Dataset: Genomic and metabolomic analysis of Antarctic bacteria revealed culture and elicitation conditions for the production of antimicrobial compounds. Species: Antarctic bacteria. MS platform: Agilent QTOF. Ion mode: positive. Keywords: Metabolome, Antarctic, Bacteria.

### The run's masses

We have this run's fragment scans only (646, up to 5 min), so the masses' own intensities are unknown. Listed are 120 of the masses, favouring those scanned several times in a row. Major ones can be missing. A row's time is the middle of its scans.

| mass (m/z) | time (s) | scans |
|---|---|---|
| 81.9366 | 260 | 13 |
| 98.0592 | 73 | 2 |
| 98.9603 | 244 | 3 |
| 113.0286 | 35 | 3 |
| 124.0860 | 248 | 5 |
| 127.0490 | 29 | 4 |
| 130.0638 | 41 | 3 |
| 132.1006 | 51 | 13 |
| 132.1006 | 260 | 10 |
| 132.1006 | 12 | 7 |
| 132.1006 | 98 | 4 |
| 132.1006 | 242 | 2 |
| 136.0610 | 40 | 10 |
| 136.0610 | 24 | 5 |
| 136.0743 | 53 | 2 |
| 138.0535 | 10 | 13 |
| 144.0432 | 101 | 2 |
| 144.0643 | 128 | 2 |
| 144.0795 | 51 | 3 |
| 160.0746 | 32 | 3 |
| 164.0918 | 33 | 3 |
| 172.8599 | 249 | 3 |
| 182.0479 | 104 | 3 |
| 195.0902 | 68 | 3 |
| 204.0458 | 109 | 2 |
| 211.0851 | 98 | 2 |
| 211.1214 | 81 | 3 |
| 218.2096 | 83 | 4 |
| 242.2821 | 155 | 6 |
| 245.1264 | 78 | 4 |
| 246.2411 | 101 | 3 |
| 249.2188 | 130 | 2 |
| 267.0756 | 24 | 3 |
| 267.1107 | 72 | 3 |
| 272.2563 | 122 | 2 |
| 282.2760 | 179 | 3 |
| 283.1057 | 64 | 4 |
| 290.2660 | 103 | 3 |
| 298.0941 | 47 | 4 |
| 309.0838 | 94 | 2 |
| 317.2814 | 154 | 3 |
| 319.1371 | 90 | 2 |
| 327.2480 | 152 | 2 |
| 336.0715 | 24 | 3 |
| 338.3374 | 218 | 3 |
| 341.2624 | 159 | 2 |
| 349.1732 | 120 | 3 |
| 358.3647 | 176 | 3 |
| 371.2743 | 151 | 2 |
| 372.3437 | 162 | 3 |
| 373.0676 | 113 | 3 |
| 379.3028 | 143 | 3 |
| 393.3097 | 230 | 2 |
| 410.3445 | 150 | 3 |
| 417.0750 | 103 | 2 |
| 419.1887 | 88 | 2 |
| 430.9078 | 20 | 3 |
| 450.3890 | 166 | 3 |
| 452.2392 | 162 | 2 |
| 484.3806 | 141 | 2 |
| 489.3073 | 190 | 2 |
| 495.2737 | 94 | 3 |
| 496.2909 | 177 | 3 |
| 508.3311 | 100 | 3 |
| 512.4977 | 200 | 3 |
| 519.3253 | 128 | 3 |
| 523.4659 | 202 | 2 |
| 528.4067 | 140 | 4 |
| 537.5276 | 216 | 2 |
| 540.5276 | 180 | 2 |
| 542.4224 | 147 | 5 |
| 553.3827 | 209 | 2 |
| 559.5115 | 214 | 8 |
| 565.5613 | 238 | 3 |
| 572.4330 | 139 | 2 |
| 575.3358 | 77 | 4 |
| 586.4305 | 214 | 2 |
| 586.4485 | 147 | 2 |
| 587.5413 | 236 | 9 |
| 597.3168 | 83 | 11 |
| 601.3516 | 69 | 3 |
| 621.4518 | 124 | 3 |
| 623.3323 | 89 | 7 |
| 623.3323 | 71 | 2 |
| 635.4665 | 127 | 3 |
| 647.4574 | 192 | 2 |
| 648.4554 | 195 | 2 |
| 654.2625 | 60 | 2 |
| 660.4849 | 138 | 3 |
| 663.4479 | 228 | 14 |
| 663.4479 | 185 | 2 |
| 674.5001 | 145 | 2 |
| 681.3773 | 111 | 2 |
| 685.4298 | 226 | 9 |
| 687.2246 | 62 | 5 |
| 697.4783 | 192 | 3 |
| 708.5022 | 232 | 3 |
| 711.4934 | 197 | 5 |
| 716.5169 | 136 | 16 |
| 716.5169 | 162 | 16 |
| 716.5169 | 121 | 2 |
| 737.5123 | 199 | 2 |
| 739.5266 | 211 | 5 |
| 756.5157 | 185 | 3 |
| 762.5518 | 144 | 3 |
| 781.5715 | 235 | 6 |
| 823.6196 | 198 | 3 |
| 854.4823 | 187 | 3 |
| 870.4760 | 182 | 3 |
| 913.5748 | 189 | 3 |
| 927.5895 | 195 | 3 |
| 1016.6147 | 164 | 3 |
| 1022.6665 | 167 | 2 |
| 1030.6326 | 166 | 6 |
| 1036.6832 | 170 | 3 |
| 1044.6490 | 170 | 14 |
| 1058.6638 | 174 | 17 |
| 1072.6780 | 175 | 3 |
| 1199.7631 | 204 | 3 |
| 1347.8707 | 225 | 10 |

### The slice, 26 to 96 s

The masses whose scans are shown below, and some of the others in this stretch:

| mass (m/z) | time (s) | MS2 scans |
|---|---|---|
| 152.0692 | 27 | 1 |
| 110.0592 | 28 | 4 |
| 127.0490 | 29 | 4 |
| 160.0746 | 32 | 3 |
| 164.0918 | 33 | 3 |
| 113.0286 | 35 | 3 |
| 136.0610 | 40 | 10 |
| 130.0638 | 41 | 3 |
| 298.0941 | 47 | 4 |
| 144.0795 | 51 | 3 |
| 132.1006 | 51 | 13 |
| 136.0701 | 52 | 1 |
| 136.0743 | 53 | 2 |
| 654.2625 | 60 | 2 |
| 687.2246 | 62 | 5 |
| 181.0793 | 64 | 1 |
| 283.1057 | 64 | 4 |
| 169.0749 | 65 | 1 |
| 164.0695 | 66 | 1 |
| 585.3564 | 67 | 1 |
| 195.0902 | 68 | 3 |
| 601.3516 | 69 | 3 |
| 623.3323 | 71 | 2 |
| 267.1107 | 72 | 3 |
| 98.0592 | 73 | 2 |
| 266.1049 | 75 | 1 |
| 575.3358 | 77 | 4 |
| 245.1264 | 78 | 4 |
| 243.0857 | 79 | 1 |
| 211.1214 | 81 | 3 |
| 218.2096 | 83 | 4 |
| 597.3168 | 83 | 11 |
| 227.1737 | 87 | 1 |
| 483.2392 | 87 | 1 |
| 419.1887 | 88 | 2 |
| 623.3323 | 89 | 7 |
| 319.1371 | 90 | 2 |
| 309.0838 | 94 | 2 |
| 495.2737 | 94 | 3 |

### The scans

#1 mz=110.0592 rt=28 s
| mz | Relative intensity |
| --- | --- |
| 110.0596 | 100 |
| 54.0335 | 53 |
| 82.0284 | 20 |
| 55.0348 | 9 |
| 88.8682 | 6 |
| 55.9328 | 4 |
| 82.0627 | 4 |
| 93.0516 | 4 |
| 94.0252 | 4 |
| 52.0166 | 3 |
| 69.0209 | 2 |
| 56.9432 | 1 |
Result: Composition C6H8NO+; not identified further.
Annotated peaks:
  m/z 52.0166 C3H2N+ loss of C3H6O
  m/z 54.0335 C3H4N+ loss of C3H4O
  m/z 82.0284 C4H4NO+ loss of C2H4
  m/z 110.0596 precursor

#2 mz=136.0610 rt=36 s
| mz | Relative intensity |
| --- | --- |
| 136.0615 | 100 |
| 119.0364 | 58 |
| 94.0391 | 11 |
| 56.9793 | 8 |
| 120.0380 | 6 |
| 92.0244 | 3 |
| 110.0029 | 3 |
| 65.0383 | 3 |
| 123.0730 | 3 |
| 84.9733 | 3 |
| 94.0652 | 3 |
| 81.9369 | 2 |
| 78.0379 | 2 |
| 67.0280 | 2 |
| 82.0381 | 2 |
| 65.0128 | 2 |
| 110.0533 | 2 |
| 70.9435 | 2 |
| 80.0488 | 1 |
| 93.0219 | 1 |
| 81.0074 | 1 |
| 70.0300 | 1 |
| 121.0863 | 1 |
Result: Composition C5H6N5+; not identified further.
Annotated peaks:
  m/z 92.0244 C4H2N3+ loss of CH4N2
  m/z 94.0391 C4H4N3+ loss of CH2N2
  m/z 119.0364 C5H3N4+ loss of NH3
  m/z 136.0615 precursor

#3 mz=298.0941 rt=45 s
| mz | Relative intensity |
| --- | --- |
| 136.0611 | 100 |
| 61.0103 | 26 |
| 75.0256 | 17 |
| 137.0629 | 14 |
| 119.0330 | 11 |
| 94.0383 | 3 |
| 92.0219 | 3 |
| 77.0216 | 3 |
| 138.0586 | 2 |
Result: Level 2: 5'-methylthioadenosine | C11H15N5O3S | [M+H]+ | CSCC1OC(n2cnc3c(N)ncnc32)C(O)C1O.
Annotated peaks:
  m/z 61.0103 C2H5S+
  m/z 75.0256 C3H7S+
  m/z 136.0611 C5H6N5+ protonated adenine

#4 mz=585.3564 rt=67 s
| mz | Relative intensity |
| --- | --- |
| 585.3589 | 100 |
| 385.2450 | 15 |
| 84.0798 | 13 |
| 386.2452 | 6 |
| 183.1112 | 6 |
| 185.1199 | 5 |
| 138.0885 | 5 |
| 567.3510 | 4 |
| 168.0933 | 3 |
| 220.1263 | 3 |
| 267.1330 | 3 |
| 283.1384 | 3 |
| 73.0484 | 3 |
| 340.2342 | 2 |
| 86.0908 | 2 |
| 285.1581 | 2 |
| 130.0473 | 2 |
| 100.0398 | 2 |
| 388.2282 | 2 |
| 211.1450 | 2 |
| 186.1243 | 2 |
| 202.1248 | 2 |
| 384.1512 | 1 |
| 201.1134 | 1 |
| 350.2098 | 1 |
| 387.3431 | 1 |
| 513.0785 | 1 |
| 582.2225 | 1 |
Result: Likely dehydroxynocardamine, O=C1CCC(O)=NCCCCCN=C(O)CCC(O)=NCCCCCN(O)C(=O)CCC(O)=NCCCCCN1O (C27H48N6O8, [M+H]+).
Structure candidates for C27H48N6O8 [M+H]+, most likely first:
  dehydroxynocardamine, O=C1CCC(O)=NCCCCCN=C(O)CCC(O)=NCCCCCN(O)C(=O)CCC(O)=NCCCCCN1O 82%
  something else 18%
Annotated peaks:
  m/z 84.0798 C5H10N+
  m/z 100.0398 C4H6NO2+
  m/z 138.0885 C3H12N3O3+
  m/z 183.1112 C9H15N2O2+
  m/z 211.1450 C11H19N2O2+
  m/z 285.1581 C17H21N2O2+
  m/z 350.2098 C18H28N3O4+
  m/z 384.1512 C15H22N5O7+
  m/z 385.2450 C18H33N4O5+
  m/z 386.2452 C15H36N3O8+
  m/z 388.2282 C19H34NO7+
  m/z 567.3510 C27H47N6O7+ loss of H2O
  m/z 585.3589 precursor

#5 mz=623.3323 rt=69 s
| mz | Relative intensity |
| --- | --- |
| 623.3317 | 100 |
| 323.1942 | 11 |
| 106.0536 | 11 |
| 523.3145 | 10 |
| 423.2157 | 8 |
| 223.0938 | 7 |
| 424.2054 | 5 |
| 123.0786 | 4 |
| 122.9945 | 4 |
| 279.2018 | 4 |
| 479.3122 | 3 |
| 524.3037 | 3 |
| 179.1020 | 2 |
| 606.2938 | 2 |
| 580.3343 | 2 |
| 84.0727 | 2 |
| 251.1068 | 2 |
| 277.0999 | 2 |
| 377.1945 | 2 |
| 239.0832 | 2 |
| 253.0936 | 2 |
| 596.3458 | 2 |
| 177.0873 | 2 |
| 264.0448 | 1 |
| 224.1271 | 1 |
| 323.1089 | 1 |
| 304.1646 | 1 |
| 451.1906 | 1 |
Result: Likely deferrioxamine E, O=C1CCC(O)=NCCCCCN(O)C(=O)CCC(O)=NCCCCCN(O)C(=O)CCC(O)=NCCCCCN1O or a close isomer (C27H48N6O9, [M+Na]+). A better scan would help confirm this.
Structure candidates for C27H48N6O9 [M+Na]+, most likely first:
  deferrioxamine E, O=C1CCC(O)=NCCCCCN(O)C(=O)CCC(O)=NCCCCCN(O)C(=O)CCC(O)=NCCCCCN1O 40%
  something else 60%
Annotated peaks:
  m/z 580.3343 C26H47N5NaO8+ loss of HNCO
  m/z 623.3317 precursor

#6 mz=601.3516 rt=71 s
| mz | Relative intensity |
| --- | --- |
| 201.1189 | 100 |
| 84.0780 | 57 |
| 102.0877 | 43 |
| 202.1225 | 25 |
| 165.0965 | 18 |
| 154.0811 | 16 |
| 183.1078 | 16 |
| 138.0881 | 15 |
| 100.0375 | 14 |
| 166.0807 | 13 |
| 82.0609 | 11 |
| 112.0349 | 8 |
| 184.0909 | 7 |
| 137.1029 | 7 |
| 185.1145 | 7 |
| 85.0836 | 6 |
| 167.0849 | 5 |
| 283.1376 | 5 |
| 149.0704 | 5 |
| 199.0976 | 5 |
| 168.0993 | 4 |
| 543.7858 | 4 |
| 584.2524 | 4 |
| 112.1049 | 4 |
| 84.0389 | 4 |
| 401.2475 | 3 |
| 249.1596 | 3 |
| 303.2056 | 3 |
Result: Comes out with scan 5, and the two masses fit one molecule, C27H48N6O9, as [M+Na]+ there and [M+H]+ here. Likely deferrioxamine E, O=C1CCC(O)=NCCCCCN(O)C(=O)CCC(O)=NCCCCCN(O)C(=O)CCC(O)=NCCCCCN1O (C27H48N6O9, [M+H]+).

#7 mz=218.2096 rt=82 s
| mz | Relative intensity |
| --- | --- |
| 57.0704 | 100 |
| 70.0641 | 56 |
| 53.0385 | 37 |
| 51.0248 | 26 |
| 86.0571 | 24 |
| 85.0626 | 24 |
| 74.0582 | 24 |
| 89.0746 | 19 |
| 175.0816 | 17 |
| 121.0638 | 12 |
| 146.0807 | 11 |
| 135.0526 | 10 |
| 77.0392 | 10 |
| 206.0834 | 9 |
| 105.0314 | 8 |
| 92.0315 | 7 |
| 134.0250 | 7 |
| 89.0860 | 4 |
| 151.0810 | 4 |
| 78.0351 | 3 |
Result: Ion C12H28NO2+, likely [M+H]+ of C12H27NO2; structure open. A better scan would help confirm this.
Structure candidates, most likely first:
  2-[2-hydroxyethyl(octyl)amino]ethanol, CCCCCCCCN(CCO)CCO as [M+H]+ 28%
  Dodecanoic acid, CCCCCCCCCCCC(=O)O as [M+NH4]+ 12%
  something else 60%
Annotated peaks:
  m/z 53.0385 C4H5+
  m/z 57.0704 C4H9+
  m/z 70.0641 C4H8N+
  m/z 74.0582 C3H8NO+

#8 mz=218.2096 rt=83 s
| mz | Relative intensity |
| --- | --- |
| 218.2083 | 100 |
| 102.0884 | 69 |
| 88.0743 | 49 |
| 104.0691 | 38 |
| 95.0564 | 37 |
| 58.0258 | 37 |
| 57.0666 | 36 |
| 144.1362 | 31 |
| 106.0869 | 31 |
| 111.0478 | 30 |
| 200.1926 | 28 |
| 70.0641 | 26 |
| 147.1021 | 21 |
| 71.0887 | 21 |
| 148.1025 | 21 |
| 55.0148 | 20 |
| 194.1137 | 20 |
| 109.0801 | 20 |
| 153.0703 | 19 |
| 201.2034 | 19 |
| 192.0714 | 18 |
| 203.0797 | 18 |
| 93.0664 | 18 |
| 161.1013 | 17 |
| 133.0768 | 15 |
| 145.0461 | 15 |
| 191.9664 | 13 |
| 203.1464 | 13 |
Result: Best ion formula, uncertain: C12H28NO2+. Much of the strong signal is not assigned to this ion.

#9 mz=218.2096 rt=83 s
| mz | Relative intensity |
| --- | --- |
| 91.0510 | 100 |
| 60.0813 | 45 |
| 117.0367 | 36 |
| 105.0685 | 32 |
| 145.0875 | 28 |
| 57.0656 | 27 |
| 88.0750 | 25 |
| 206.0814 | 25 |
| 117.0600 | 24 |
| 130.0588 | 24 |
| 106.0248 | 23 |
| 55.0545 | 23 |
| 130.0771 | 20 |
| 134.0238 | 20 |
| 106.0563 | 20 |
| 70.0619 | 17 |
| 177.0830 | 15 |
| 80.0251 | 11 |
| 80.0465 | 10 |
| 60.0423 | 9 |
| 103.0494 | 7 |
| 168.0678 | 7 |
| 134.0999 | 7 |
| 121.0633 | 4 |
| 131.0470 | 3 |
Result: Best ion formula, uncertain: C12H28NO2+. A better scan would help confirm this. Much of the strong signal is not assigned to this ion.

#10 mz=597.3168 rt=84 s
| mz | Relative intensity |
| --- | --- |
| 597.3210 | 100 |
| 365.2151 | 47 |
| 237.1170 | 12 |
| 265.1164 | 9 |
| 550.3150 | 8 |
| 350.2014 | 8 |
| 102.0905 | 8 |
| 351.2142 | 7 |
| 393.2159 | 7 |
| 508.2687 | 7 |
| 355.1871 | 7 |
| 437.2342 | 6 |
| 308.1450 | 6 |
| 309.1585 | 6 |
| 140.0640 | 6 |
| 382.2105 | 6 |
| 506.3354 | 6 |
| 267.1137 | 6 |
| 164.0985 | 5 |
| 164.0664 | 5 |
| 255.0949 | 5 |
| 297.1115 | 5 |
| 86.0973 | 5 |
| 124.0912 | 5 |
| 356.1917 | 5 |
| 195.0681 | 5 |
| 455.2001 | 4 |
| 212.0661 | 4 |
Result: Low-mass fragments fit 86.0973 C5H12N+. No confident formula. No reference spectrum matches.

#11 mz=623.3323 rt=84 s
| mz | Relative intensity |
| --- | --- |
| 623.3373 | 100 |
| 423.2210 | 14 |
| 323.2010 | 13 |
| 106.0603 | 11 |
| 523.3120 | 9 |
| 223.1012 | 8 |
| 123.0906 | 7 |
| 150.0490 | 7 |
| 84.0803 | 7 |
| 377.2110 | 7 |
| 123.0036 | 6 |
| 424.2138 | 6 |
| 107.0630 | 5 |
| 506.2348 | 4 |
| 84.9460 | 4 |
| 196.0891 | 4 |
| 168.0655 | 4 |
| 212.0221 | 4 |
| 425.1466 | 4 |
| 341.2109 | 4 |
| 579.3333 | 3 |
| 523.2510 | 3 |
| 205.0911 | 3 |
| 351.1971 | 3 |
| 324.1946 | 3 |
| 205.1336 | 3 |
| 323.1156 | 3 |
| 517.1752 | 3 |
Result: Tentatively deferrioxamine E, O=C1CCC(O)=NCCCCCN(O)C(=O)CCC(O)=NCCCCCN(O)C(=O)CCC(O)=NCCCCCN1O (C27H48N6O9, [M+Na]+). Likely class: Macrolactams.
Structure candidates for C27H48N6O9 [M+Na]+, most likely first:
  deferrioxamine E, O=C1CCC(O)=NCCCCCN(O)C(=O)CCC(O)=NCCCCCN(O)C(=O)CCC(O)=NCCCCCN1O 56%
  something else 44%
Annotated peaks:
  m/z 84.0803 C5H10N+
  m/z 123.0906 C7H11N2+
  m/z 168.0655 C8H10NO3+
  m/z 205.1336 C12H17N2O+
  m/z 223.1012 C6H15N4O5+
  m/z 623.3373 precursor

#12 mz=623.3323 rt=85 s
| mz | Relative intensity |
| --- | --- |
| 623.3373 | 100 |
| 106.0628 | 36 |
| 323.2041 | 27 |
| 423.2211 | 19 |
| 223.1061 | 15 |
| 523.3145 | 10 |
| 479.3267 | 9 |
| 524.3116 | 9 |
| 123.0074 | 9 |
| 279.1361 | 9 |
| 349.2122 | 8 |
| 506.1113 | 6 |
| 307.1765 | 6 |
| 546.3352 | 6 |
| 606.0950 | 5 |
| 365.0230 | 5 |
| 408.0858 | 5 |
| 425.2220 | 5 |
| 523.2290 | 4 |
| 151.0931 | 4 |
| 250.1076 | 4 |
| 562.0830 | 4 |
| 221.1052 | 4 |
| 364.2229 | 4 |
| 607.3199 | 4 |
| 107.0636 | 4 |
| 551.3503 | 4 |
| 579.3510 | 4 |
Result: Tentatively deferrioxamine E, O=C1CCC(O)=NCCCCCN(O)C(=O)CCC(O)=NCCCCCN(O)C(=O)CCC(O)=NCCCCCN1O (C27H48N6O9, [M+Na]+).
Structure candidates for C27H48N6O9 [M+Na]+, most likely first:
  deferrioxamine E, O=C1CCC(O)=NCCCCCN(O)C(=O)CCC(O)=NCCCCCN(O)C(=O)CCC(O)=NCCCCCN1O 56%
  something else 44%
Annotated peaks:
  m/z 106.0628 C5H9NNa+
  m/z 546.3352 C26H48N3O9+ loss of CN3Na
  m/z 579.3510 C26H48N6NaO7+ loss of CO2
  m/z 623.3373 precursor

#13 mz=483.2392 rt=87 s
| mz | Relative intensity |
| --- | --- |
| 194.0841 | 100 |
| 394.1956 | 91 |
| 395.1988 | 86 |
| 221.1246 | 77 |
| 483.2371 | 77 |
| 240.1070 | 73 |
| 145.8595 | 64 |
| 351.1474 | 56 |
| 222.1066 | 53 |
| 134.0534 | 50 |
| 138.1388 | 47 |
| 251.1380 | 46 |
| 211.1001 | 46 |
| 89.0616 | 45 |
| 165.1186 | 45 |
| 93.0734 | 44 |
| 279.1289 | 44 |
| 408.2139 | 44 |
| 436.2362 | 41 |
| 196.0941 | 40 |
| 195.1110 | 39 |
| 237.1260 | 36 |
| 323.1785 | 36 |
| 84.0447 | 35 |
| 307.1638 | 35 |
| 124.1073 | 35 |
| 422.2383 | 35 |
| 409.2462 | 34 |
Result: Low-mass fragments fit 84.0447 C4H6NO+. No confident formula. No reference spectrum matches.

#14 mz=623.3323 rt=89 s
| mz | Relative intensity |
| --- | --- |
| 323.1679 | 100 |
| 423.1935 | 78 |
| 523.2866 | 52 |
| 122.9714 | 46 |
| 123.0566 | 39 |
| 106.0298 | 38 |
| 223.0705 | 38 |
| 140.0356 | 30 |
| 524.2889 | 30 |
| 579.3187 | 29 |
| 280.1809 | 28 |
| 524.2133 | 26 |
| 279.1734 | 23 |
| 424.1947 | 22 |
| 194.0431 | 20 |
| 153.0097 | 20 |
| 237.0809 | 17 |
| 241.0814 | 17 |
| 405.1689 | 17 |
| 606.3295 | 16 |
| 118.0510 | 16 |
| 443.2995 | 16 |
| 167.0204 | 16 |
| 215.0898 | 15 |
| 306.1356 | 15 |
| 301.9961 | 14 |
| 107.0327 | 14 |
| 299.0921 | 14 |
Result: Likely deferrioxamine E, O=C1CCC(O)=NCCCCCN(O)C(=O)CCC(O)=NCCCCCN(O)C(=O)CCC(O)=NCCCCCN1O or a close isomer (C27H48N6O9, [M+Na]+). A better scan would help confirm this.
Structure candidates for C27H48N6O9 [M+Na]+, most likely first:
  deferrioxamine E, O=C1CCC(O)=NCCCCCN(O)C(=O)CCC(O)=NCCCCCN(O)C(=O)CCC(O)=NCCCCCN1O 42%
  something else 58%
Annotated peaks:
  m/z 106.0298 C6H4NO+
  m/z 118.0510 C4H8NO3+
  m/z 280.1809 C18H22N3+
  m/z 301.9961 C5H5N5NaO9+
  m/z 524.2889 C24H43N3NaO8+ loss of C3H5N3O

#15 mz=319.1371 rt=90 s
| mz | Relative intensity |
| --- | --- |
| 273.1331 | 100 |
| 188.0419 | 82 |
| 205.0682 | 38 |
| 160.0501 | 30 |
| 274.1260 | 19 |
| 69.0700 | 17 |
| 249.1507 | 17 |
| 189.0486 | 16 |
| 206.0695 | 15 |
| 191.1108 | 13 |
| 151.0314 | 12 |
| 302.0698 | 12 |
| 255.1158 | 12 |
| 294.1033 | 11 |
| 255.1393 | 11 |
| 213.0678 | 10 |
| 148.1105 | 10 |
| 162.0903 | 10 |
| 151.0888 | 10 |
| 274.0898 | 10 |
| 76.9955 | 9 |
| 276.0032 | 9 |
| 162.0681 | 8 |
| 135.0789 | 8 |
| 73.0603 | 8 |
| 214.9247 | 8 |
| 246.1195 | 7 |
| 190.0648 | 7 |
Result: Losses from the precursor: CH2O2 to 273.1331. Low-mass fragments fit 69.0700 C5H9+. No confident formula. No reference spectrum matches.

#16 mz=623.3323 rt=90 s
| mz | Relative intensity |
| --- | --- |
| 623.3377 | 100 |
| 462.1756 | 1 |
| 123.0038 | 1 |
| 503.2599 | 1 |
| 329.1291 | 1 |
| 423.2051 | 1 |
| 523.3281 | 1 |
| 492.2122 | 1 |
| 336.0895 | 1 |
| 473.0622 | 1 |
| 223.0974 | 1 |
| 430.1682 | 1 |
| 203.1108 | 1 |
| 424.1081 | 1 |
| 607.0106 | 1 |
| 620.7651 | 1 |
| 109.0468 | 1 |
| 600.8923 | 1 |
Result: Likely deferrioxamine E, O=C1CCC(O)=NCCCCCN(O)C(=O)CCC(O)=NCCCCCN(O)C(=O)CCC(O)=NCCCCCN1O or a close isomer (C27H48N6O9, [M+Na]+). A better scan would help confirm this.
Structure candidates for C27H48N6O9 [M+Na]+, most likely first:
  deferrioxamine E, O=C1CCC(O)=NCCCCCN(O)C(=O)CCC(O)=NCCCCCN(O)C(=O)CCC(O)=NCCCCCN1O 40%
  something else 60%
Annotated peaks:
  m/z 203.1108 C5H16N4NaO3+
  m/z 424.1081 C14H19N5NaO9+
  m/z 462.1756 C21H29NNaO9+
  m/z 623.3377 precursor

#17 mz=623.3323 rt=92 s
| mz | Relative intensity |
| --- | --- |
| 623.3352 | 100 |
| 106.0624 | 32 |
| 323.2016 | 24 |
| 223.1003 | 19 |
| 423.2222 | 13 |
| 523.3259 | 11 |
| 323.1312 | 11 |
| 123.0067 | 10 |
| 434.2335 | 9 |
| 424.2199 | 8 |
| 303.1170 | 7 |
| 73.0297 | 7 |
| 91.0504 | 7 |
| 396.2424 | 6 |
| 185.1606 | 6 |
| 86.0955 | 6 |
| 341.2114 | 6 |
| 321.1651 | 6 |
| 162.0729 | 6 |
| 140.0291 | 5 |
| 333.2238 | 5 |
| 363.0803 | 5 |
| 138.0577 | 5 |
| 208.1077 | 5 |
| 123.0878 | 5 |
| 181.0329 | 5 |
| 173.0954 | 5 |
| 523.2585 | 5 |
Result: Likely deferrioxamine E, O=C1CCC(O)=NCCCCCN(O)C(=O)CCC(O)=NCCCCCN(O)C(=O)CCC(O)=NCCCCCN1O or a close isomer (C27H48N6O9, [M+Na]+). A better scan would help confirm this.
Structure candidates for C27H48N6O9 [M+Na]+, most likely first:
  deferrioxamine E, O=C1CCC(O)=NCCCCCN(O)C(=O)CCC(O)=NCCCCCN(O)C(=O)CCC(O)=NCCCCCN1O 40%
  something else 60%
Annotated peaks:
  m/z 73.0297 C3H5O2+
  m/z 86.0955 C5H12N+
  m/z 162.0729 C5H9N5Na+
  m/z 173.0954 C12H13O+
  m/z 363.0803 C14H16N2NaO8+
  m/z 623.3352 precursor

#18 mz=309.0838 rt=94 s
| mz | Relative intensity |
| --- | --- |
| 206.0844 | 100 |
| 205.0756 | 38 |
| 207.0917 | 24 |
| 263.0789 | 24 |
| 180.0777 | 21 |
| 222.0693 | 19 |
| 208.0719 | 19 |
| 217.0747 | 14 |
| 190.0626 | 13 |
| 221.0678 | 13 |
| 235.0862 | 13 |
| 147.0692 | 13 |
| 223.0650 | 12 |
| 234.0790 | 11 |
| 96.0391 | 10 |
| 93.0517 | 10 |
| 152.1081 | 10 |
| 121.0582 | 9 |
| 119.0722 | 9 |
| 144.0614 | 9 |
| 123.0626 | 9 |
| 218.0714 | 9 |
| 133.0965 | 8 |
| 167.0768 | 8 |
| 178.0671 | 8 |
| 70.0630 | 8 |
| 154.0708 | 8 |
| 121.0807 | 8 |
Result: Ion C17H13N2O4+, likely [M+H]+ of C17H12N2O4; structure open. A better scan would help confirm this.
Structure candidates for C17H12N2O4 [M+H]+, most likely first:
  Flazin, O=C(O)c1cc2c([nH]c3ccccc32)c(-c2ccc(CO)o2)n1 34%
  something else 66%
Annotated peaks:
  m/z 205.0756 C14H9N2+
  m/z 207.0917 C14H11N2+
  m/z 217.0747 C15H9N2+ loss of C2H4O4
  m/z 235.0862 C15H11N2O+ loss of C2H2O3
  m/z 263.0789 C16H11N2O2+ loss of CH2O2

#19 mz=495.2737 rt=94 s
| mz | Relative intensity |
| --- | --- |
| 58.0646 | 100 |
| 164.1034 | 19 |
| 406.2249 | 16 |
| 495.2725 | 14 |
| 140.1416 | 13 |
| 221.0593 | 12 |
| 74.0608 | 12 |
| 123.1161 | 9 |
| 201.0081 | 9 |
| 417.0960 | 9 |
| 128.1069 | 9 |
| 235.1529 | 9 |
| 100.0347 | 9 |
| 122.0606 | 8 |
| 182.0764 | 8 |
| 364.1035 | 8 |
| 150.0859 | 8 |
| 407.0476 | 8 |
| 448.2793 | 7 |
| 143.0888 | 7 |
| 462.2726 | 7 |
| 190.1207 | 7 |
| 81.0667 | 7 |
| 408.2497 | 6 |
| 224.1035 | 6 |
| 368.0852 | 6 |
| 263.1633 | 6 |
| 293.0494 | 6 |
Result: Low-mass fragments fit 140.1416 C9H18N+, 74.0608 C3H8NO+, 58.0646 C3H8N+. No confident formula. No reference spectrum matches.

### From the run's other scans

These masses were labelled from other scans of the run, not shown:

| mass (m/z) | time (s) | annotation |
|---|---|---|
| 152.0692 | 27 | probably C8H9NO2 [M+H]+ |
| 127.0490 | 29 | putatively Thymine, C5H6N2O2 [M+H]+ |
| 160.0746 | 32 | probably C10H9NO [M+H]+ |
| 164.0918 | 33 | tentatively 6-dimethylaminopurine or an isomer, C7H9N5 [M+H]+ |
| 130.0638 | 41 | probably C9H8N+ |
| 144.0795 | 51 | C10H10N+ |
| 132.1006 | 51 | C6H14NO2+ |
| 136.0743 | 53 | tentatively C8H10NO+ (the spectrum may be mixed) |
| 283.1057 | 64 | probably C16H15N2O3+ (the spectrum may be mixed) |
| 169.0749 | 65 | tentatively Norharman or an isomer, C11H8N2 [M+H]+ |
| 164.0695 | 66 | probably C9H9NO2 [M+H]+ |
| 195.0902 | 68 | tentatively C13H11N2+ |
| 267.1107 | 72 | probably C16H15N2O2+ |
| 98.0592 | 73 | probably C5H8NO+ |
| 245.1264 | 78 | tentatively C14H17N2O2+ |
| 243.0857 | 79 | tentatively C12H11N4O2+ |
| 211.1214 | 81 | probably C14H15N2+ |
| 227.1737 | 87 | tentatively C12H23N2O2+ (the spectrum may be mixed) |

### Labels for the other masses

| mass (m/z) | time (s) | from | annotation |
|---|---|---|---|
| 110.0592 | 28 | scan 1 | C6H8NO+ |
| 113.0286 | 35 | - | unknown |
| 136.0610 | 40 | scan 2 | C5H6N5+ |
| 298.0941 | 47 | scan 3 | putatively 5'-methylthioadenosine, C11H15N5O3S [M+H]+ |
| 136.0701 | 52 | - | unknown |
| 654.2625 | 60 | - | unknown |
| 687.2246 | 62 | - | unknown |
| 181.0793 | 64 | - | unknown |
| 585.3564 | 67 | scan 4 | likely dehydroxynocardamine, C27H48N6O8 [M+H]+ |
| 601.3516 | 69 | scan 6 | likely deferrioxamine E, C27H48N6O9 [M+H]+ |
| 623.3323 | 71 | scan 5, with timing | probably [M+Na]+ of the molecule that gives 601.3516 (likely deferrioxamine E) |
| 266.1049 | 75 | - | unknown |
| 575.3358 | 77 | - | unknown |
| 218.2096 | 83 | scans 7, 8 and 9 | probably C12H27NO2 [M+H]+ |
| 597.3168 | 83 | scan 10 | unknown |
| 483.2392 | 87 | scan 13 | unknown |
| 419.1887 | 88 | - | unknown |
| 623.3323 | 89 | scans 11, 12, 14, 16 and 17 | likely deferrioxamine E or an isomer, C27H48N6O9 [M+Na]+ |
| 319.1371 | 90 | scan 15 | unknown |
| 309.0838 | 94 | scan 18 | probably C17H12N2O4 [M+H]+ |
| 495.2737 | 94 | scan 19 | unknown |

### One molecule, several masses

- At 69 s, 2 masses probably come from one molecule, likely deferrioxamine E (C27H48N6O9): 601.3516 [M+H]+ and 623.3323 [M+Na]+.